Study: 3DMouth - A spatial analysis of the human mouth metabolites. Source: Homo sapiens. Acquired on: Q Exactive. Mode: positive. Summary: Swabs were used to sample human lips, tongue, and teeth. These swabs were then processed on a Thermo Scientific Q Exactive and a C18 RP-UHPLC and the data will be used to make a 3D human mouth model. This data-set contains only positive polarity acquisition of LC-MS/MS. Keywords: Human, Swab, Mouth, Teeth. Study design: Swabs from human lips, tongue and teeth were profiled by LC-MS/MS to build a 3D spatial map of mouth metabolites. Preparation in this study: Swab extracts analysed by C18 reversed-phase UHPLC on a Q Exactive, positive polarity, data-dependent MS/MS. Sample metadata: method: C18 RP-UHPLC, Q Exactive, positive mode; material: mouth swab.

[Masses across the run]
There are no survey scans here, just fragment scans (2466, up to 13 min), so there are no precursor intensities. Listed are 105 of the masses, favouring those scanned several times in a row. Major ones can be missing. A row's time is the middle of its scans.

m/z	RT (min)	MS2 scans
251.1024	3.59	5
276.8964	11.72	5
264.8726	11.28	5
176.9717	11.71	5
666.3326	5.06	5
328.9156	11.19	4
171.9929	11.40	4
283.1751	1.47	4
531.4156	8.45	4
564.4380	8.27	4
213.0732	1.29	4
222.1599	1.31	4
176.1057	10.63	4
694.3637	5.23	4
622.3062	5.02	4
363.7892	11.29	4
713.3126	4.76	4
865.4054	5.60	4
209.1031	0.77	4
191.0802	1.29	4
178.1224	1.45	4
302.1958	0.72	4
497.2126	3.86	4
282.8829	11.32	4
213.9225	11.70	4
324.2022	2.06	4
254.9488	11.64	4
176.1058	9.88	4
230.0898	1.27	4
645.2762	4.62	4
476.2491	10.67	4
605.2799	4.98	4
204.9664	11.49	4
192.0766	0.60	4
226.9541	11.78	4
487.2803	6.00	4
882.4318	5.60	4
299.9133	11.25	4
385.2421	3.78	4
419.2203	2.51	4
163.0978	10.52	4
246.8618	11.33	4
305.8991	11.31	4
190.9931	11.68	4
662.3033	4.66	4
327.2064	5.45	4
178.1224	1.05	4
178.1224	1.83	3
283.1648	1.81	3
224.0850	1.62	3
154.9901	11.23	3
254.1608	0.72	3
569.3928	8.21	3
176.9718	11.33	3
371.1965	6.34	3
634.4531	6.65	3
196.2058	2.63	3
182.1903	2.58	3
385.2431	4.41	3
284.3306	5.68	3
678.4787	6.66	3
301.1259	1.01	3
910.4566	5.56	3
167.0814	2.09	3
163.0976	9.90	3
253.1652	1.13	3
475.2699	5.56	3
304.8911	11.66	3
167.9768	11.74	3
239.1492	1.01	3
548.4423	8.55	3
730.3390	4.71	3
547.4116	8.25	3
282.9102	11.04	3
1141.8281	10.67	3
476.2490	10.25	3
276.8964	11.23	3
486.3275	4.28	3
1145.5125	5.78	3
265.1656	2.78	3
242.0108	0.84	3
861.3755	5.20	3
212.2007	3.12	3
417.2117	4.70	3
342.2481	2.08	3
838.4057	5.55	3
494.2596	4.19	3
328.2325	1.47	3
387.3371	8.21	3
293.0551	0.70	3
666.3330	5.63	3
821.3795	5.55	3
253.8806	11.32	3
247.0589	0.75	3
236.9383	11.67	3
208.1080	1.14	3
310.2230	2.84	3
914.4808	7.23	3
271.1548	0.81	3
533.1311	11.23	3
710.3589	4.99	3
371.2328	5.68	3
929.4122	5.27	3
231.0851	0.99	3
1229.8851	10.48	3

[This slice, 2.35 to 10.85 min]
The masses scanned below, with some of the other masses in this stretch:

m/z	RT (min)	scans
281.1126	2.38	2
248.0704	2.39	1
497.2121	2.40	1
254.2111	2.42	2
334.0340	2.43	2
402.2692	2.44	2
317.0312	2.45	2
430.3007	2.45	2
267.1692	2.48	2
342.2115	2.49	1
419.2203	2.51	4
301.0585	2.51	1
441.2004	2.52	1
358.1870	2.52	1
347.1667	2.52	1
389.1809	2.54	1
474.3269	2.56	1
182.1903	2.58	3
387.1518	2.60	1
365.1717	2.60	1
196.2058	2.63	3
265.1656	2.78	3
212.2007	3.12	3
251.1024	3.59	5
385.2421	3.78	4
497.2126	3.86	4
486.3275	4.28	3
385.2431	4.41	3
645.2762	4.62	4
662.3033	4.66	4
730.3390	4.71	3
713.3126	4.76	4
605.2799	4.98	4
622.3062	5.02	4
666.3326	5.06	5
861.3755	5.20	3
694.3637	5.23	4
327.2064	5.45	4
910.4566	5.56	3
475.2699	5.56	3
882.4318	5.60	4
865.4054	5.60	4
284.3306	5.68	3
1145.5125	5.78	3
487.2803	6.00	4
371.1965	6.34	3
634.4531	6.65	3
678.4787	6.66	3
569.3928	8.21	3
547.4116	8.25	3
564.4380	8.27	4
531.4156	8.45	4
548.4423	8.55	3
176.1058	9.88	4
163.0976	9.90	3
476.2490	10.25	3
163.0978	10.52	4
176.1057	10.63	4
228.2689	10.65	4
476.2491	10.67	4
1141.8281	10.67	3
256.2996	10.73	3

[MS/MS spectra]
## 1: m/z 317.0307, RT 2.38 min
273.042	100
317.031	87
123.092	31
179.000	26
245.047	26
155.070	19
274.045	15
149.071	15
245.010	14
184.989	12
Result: Losses from the precursor: CO2 to 273.042, C5H8O4 to 184.989.

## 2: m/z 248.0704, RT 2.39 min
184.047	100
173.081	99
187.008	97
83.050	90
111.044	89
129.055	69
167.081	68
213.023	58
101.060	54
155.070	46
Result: Unknown.

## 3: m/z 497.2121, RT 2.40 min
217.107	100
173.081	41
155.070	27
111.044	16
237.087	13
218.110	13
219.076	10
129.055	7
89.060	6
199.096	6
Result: Probably not a sample metabolite as such: magnesium adduct ion, MgC17H37N4O9S+. This scan alone may not settle the call. Estimated probability 0.80.

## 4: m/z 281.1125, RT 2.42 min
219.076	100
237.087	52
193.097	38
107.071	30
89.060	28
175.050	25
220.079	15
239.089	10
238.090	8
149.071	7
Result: Ranked ion formulas (unconfirmed): C13H17N2O5+ 0.57. If right, neutral C13H16N2O5, [M+H]+. If C13H17N2O5+: assigned product ions: 237.087 C11H13N2O4+, 219.076 C11H11N2O3+, 193.097 C10H13N2O2+, 175.050 C9H7N2O2+, 149.071 C8H9N2O+, 107.071 C4H11O3+, 89.060 C4H9O2+.

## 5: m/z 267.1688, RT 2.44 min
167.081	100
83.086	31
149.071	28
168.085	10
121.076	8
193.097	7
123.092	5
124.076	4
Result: Tentative composition C14H23N2O3+. Estimated probability 0.86.
Peak formulas, by exact mass: m/z 193.097 C10H13N2O2+ (loss of C4H10O) | m/z 167.081 C8H11N2O2+ | m/z 149.071 C8H9N2O+ | m/z 124.076 C7H10NO+ | m/z 123.092 C7H11N2+ | m/z 121.076 C7H9N2+ | m/z 83.086 C6H11+

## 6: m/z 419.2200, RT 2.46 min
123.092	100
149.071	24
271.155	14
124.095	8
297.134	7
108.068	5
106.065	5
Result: [M+H]+ of C23H26N6O2; a weak lead is Cc1ccc(NC(=O)NC(C)c2ccccn2)cc1NC(=O)NC(C)c1ccccn1 or something close to it. Estimated probability 0.51. Likely class: Benzene and substituted derivatives.
Peak formulas, by exact mass: m/z 297.134 C16H17N4O2+ | m/z 271.155 C15H19N4O+ | m/z 149.071 C8H9N2O+ | m/z 123.092 C7H11N2+ | m/z 106.065 C7H8N+

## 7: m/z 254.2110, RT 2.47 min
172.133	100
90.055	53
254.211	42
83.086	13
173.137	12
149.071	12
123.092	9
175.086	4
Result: The ion is C15H28NO2+. This scan alone may not settle the call. Estimated probability 0.92.
Peak formulas, by exact mass: m/z 254.211 precursor | m/z 172.133 C9H18NO2+ (loss of C6H10) | m/z 90.055 C3H8NO2+ | m/z 83.086 C6H11+

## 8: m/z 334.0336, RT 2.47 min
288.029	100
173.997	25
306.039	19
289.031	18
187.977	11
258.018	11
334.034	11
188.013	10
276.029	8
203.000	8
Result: Probably not a sample metabolite as such: iron adduct ion, FeC11H18O8+. Estimated probability 0.80.

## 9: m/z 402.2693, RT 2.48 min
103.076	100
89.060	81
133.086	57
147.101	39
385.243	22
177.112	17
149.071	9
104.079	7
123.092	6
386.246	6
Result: [M+NH4]+ of C17H36O9, probably COCCOCCOCCOCCOCCOCCOCCOCCO. Estimated probability 0.77. Likely class: Organooxygen compounds.
Candidates for C17H36O9 [M+NH4]+, with the chance of each: COCCOCCOCCOCCOCCOCCOCCOCCO, p=77% | other, p=23%
Peak formulas, by exact mass: m/z 385.243 C17H37O9+ (loss of NH3) | m/z 177.112 C8H17O4+ | m/z 147.101 C7H15O3+ | m/z 103.076 C5H11O2+ | m/z 89.060 C4H9O2+

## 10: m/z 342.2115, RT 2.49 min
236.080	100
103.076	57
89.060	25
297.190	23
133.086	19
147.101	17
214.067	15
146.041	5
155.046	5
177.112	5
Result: Likely formula C14H28O8 ([M+NH4]+, ion C14H32NO8+). This scan alone may not settle the call. Estimated probability 0.73.
Candidates for C14H28O8 [M+NH4]+, with the chance of each: COCCOCCOCCOCCOCCOCCOC=O, p=24% | other, p=76%
Peak formulas, by exact mass: m/z 297.190 C13H29O7+ (loss of CH3NO) | m/z 177.112 C8H17O4+ | m/z 147.101 C7H15O3+ | m/z 103.076 C5H11O2+ | m/z 89.060 C4H9O2+

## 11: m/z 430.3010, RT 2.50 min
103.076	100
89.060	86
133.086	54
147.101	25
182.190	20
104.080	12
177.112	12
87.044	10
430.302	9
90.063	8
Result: Low-mass fragments fit 89.060 C4H9O2+, 87.044 C4H7O2+. Possible markers: 89.060 (polyethylene glycol unit).

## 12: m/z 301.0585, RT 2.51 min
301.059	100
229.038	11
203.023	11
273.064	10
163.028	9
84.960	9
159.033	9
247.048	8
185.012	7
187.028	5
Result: Likely metal adduct ion. Estimated probability 0.79.

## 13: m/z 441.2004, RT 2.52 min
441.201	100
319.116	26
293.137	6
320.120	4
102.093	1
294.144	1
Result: Elutes with scan 6, and the two masses fit one molecule, C23H26N6O2, as [M+H]+ there and [M+Na]+ here. [M+Na]+ of C23H26N6O2; a weak lead is Cc1ccc(NC(=O)NC(C)c2ccccn2)cc1NC(=O)NC(C)c1ccccn1 or something close to it. Estimated probability 0.50. Likely class: Benzene and substituted derivatives. Another ion of the same compound would help confirm this.
Peak formulas, by exact mass: m/z 441.201 precursor | m/z 319.116 C16H16N4NaO2+ | m/z 293.137 C15H18N4NaO+ | m/z 102.093 C5H12NO+

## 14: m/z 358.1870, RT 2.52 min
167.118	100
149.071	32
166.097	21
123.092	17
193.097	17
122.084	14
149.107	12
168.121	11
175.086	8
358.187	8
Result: Likely formula C18H23N5O3 ([M+H]+, ion C18H24N5O3+). Estimated probability 0.86.
Peak formulas, by exact mass: m/z 358.187 precursor | m/z 175.086 C10H11N2O+ | m/z 167.118 C9H15N2O+ | m/z 166.097 C8H12N3O+ | m/z 149.107 C9H13N2+ | m/z 149.071 C8H9N2O+ | m/z 123.092 C7H11N2+

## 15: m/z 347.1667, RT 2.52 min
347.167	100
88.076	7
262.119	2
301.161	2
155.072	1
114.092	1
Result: Comes out with scan 10, and together they fit one molecule, C14H28O8, as [M+NH4]+ there and [M+Na]+ here. That would make the ion C14H28NaO8+.

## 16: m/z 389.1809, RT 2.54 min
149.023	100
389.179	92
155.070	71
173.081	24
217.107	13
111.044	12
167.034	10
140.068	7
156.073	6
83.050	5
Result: Tentatively 1,4,7,14,17-pentaoxacyclotricosane-8,13,18,23-tetrone, O=C1CCCCC(=O)OCCOC(=O)CCCCC(=O)OCCOCCO1 (C18H28O9, [M+H]+). Estimated probability 0.64.
Candidates for C18H28O9 [M+H]+, with the chance of each: 1,4,7,14,17-pentaoxacyclotricosane-8,13,18,23-tetrone, O=C1CCCCC(=O)OCCOC(=O)CCCCC(=O)OCCOCCO1, p=64% | other, p=36%
Peak formulas, by exact mass: m/z 389.179 precursor | m/z 217.107 C10H17O5+ | m/z 173.081 C8H13O4+ | m/z 167.034 C8H7O4+ | m/z 149.023 C8H5O3+ | m/z 111.044 C6H7O2+ | m/z 83.050 C5H7O+

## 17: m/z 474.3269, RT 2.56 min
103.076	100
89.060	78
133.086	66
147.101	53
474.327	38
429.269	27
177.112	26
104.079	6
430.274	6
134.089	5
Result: Likely formula C21H44O10 ([M+NH4]+, ion C21H48NO10+). Estimated probability 0.91. Likely class: Organooxygen compounds. This scan alone may not settle the call.
Peak formulas, by exact mass: m/z 474.327 precursor | m/z 429.269 C19H41O10+ (loss of C2H7N) | m/z 177.112 C8H17O4+ | m/z 147.101 C7H15O3+ | m/z 103.076 C5H11O2+ | m/z 89.060 C4H9O2+

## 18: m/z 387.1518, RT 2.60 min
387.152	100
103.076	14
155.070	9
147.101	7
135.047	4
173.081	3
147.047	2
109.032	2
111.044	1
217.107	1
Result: Tentative composition C18H24N2NaO6+. Another ion of the same compound would help confirm this. Estimated probability 0.86.
Peak formulas, by exact mass: m/z 387.152 precursor | m/z 173.081 C8H13O4+ | m/z 147.101 C7H15O3+ | m/z 111.044 C6H7O2+ | m/z 103.076 C5H11O2+

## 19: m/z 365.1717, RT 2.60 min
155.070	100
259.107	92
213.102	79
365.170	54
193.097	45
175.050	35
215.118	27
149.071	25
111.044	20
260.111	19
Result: Likely formula C18H24N2O6 ([M+H]+, ion C18H25N2O6+). Estimated probability 0.89.
Peak formulas, by exact mass: m/z 365.170 precursor | m/z 259.107 C14H15N2O3+ | m/z 215.118 C13H15N2O+ | m/z 213.102 C13H13N2O+ | m/z 193.097 C10H13N2O2+ | m/z 175.050 C9H7N2O2+ | m/z 149.071 C8H9N2O+ | m/z 111.044 C6H7O2+

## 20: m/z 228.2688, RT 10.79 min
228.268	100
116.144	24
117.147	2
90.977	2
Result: The ion is C15H34N+. Estimated probability 1.00. Likely class: Organonitrogen compounds.
Peak formulas, by exact mass: m/z 228.268 precursor | m/z 116.144 C7H18N+

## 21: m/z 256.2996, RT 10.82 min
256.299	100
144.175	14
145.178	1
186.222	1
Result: The ion is C17H38N+. Estimated probability 1.00. Likely class: Organonitrogen compounds.
Peak formulas, by exact mass: m/z 256.299 precursor | m/z 186.222 C12H28N+ (loss of C5H10) | m/z 144.175 C9H22N+

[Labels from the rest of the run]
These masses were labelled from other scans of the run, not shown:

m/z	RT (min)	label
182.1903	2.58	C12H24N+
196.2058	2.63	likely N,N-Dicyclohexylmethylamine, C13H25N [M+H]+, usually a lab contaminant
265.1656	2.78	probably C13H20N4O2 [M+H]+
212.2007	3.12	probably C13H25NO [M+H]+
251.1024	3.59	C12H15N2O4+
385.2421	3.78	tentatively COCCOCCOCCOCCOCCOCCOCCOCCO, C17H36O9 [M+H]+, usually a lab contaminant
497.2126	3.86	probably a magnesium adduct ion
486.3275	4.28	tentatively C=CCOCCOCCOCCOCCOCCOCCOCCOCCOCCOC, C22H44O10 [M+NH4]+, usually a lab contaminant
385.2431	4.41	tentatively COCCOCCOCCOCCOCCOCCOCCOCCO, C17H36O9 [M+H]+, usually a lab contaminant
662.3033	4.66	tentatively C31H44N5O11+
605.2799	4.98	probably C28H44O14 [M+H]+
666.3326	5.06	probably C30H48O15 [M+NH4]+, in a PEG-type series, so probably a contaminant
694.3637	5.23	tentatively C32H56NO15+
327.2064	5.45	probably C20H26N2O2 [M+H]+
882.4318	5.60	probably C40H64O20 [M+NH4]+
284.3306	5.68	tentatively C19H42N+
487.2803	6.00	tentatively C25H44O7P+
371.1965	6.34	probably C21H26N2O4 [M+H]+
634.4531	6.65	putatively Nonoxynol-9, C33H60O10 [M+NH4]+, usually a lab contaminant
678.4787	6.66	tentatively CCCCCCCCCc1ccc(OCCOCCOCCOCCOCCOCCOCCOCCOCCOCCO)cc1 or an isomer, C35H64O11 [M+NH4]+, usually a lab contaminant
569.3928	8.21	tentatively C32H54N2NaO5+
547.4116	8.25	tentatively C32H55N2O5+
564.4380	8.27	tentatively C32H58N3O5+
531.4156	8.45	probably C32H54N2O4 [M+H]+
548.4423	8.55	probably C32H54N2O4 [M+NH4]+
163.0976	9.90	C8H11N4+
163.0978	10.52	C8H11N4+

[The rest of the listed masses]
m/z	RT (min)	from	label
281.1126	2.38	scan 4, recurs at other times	unassigned (perhaps background, or a peak's tail)
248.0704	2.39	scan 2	unassigned
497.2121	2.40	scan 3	probably a magnesium adduct ion
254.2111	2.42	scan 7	probably C15H28NO2+
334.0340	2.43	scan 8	probably an iron adduct ion
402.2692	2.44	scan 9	likely COCCOCCOCCOCCOCCOCCOCCOCCO, C17H36O9 [M+NH4]+, usually a lab contaminant
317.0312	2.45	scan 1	unassigned
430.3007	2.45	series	likely a PEG-type polymer or detergent, in a series 44.026 Da apart in neutral mass
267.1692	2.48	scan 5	tentatively C14H23N2O3+
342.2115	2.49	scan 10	probably C14H28O8 [M+NH4]+, in a PEG-type series, so probably a contaminant
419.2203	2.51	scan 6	tentatively Cc1ccc(NC(=O)NC(C)c2ccccn2)cc1NC(=O)NC(C)c1ccccn1 or an isomer, C23H26N6O2 [M+H]+
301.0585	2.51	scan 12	probably a metal adduct ion
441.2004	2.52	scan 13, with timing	probably [M+Na]+ of the molecule that gives 419.2203 (C23H26N6O2)
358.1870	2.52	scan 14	probably C18H23N5O3 [M+H]+
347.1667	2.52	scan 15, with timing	probably [M+Na]+ of the molecule that gives 342.2115 (C14H28O8), in a PEG-type series, so probably a contaminant
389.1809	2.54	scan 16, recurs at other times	tentatively 1,4,7,14,17-pentaoxacyclotricosane-8,13,18,23-tetrone, C18H28O9 [M+H]+, usually a lab contaminant (perhaps background, or a peak's tail)
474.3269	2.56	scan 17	probably C21H44O10 [M+NH4]+, in a PEG-type series, so probably a contaminant
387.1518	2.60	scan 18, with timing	probably [M+Na]+ of the molecule that gives 365.1717 (C18H24N2O6)
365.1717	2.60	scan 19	probably C18H24N2O6 [M+H]+
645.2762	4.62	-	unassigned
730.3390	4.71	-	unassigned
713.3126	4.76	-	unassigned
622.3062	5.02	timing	probably [M+NH4]+ of the molecule that gives 605.2799 (C28H44O14)
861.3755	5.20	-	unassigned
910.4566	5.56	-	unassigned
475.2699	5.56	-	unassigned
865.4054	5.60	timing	probably [M+H]+ of the molecule that gives 882.4318 (C40H64O20)
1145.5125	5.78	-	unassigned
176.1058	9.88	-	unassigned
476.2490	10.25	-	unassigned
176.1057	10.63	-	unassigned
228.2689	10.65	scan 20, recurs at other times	C15H34N+ (perhaps background, or a peak's tail)
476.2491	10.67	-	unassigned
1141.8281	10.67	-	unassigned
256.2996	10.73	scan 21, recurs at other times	C17H38N+ (perhaps background, or a peak's tail)

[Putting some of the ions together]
- At 2.49 min, 2 masses probably come from one molecule, C14H28O8, in a PEG-type series, so probably a contaminant: 342.2115 [M+NH4]+ and 347.1667 [M+Na]+.
- At 2.51 min, 2 masses probably come from one molecule, tentatively Cc1ccc(NC(=O)NC(C)c2ccccn2)cc1NC(=O)NC(C)c1ccccn1 or an isomer (C23H26N6O2): 419.2203 [M+H]+ and 441.2004 [M+Na]+.
- At 2.60 min, 2 masses probably come from one molecule, C18H24N2O6: 365.1717 [M+H]+ and 387.1518 [M+Na]+.
- At 4.98 min, 2 masses probably come from one molecule, C28H44O14: 605.2799 [M+H]+ and 622.3062 [M+NH4]+.
- At 5.60 min, 2 masses probably come from one molecule, C40H64O20: 882.4318 [M+NH4]+ and 865.4054 [M+H]+.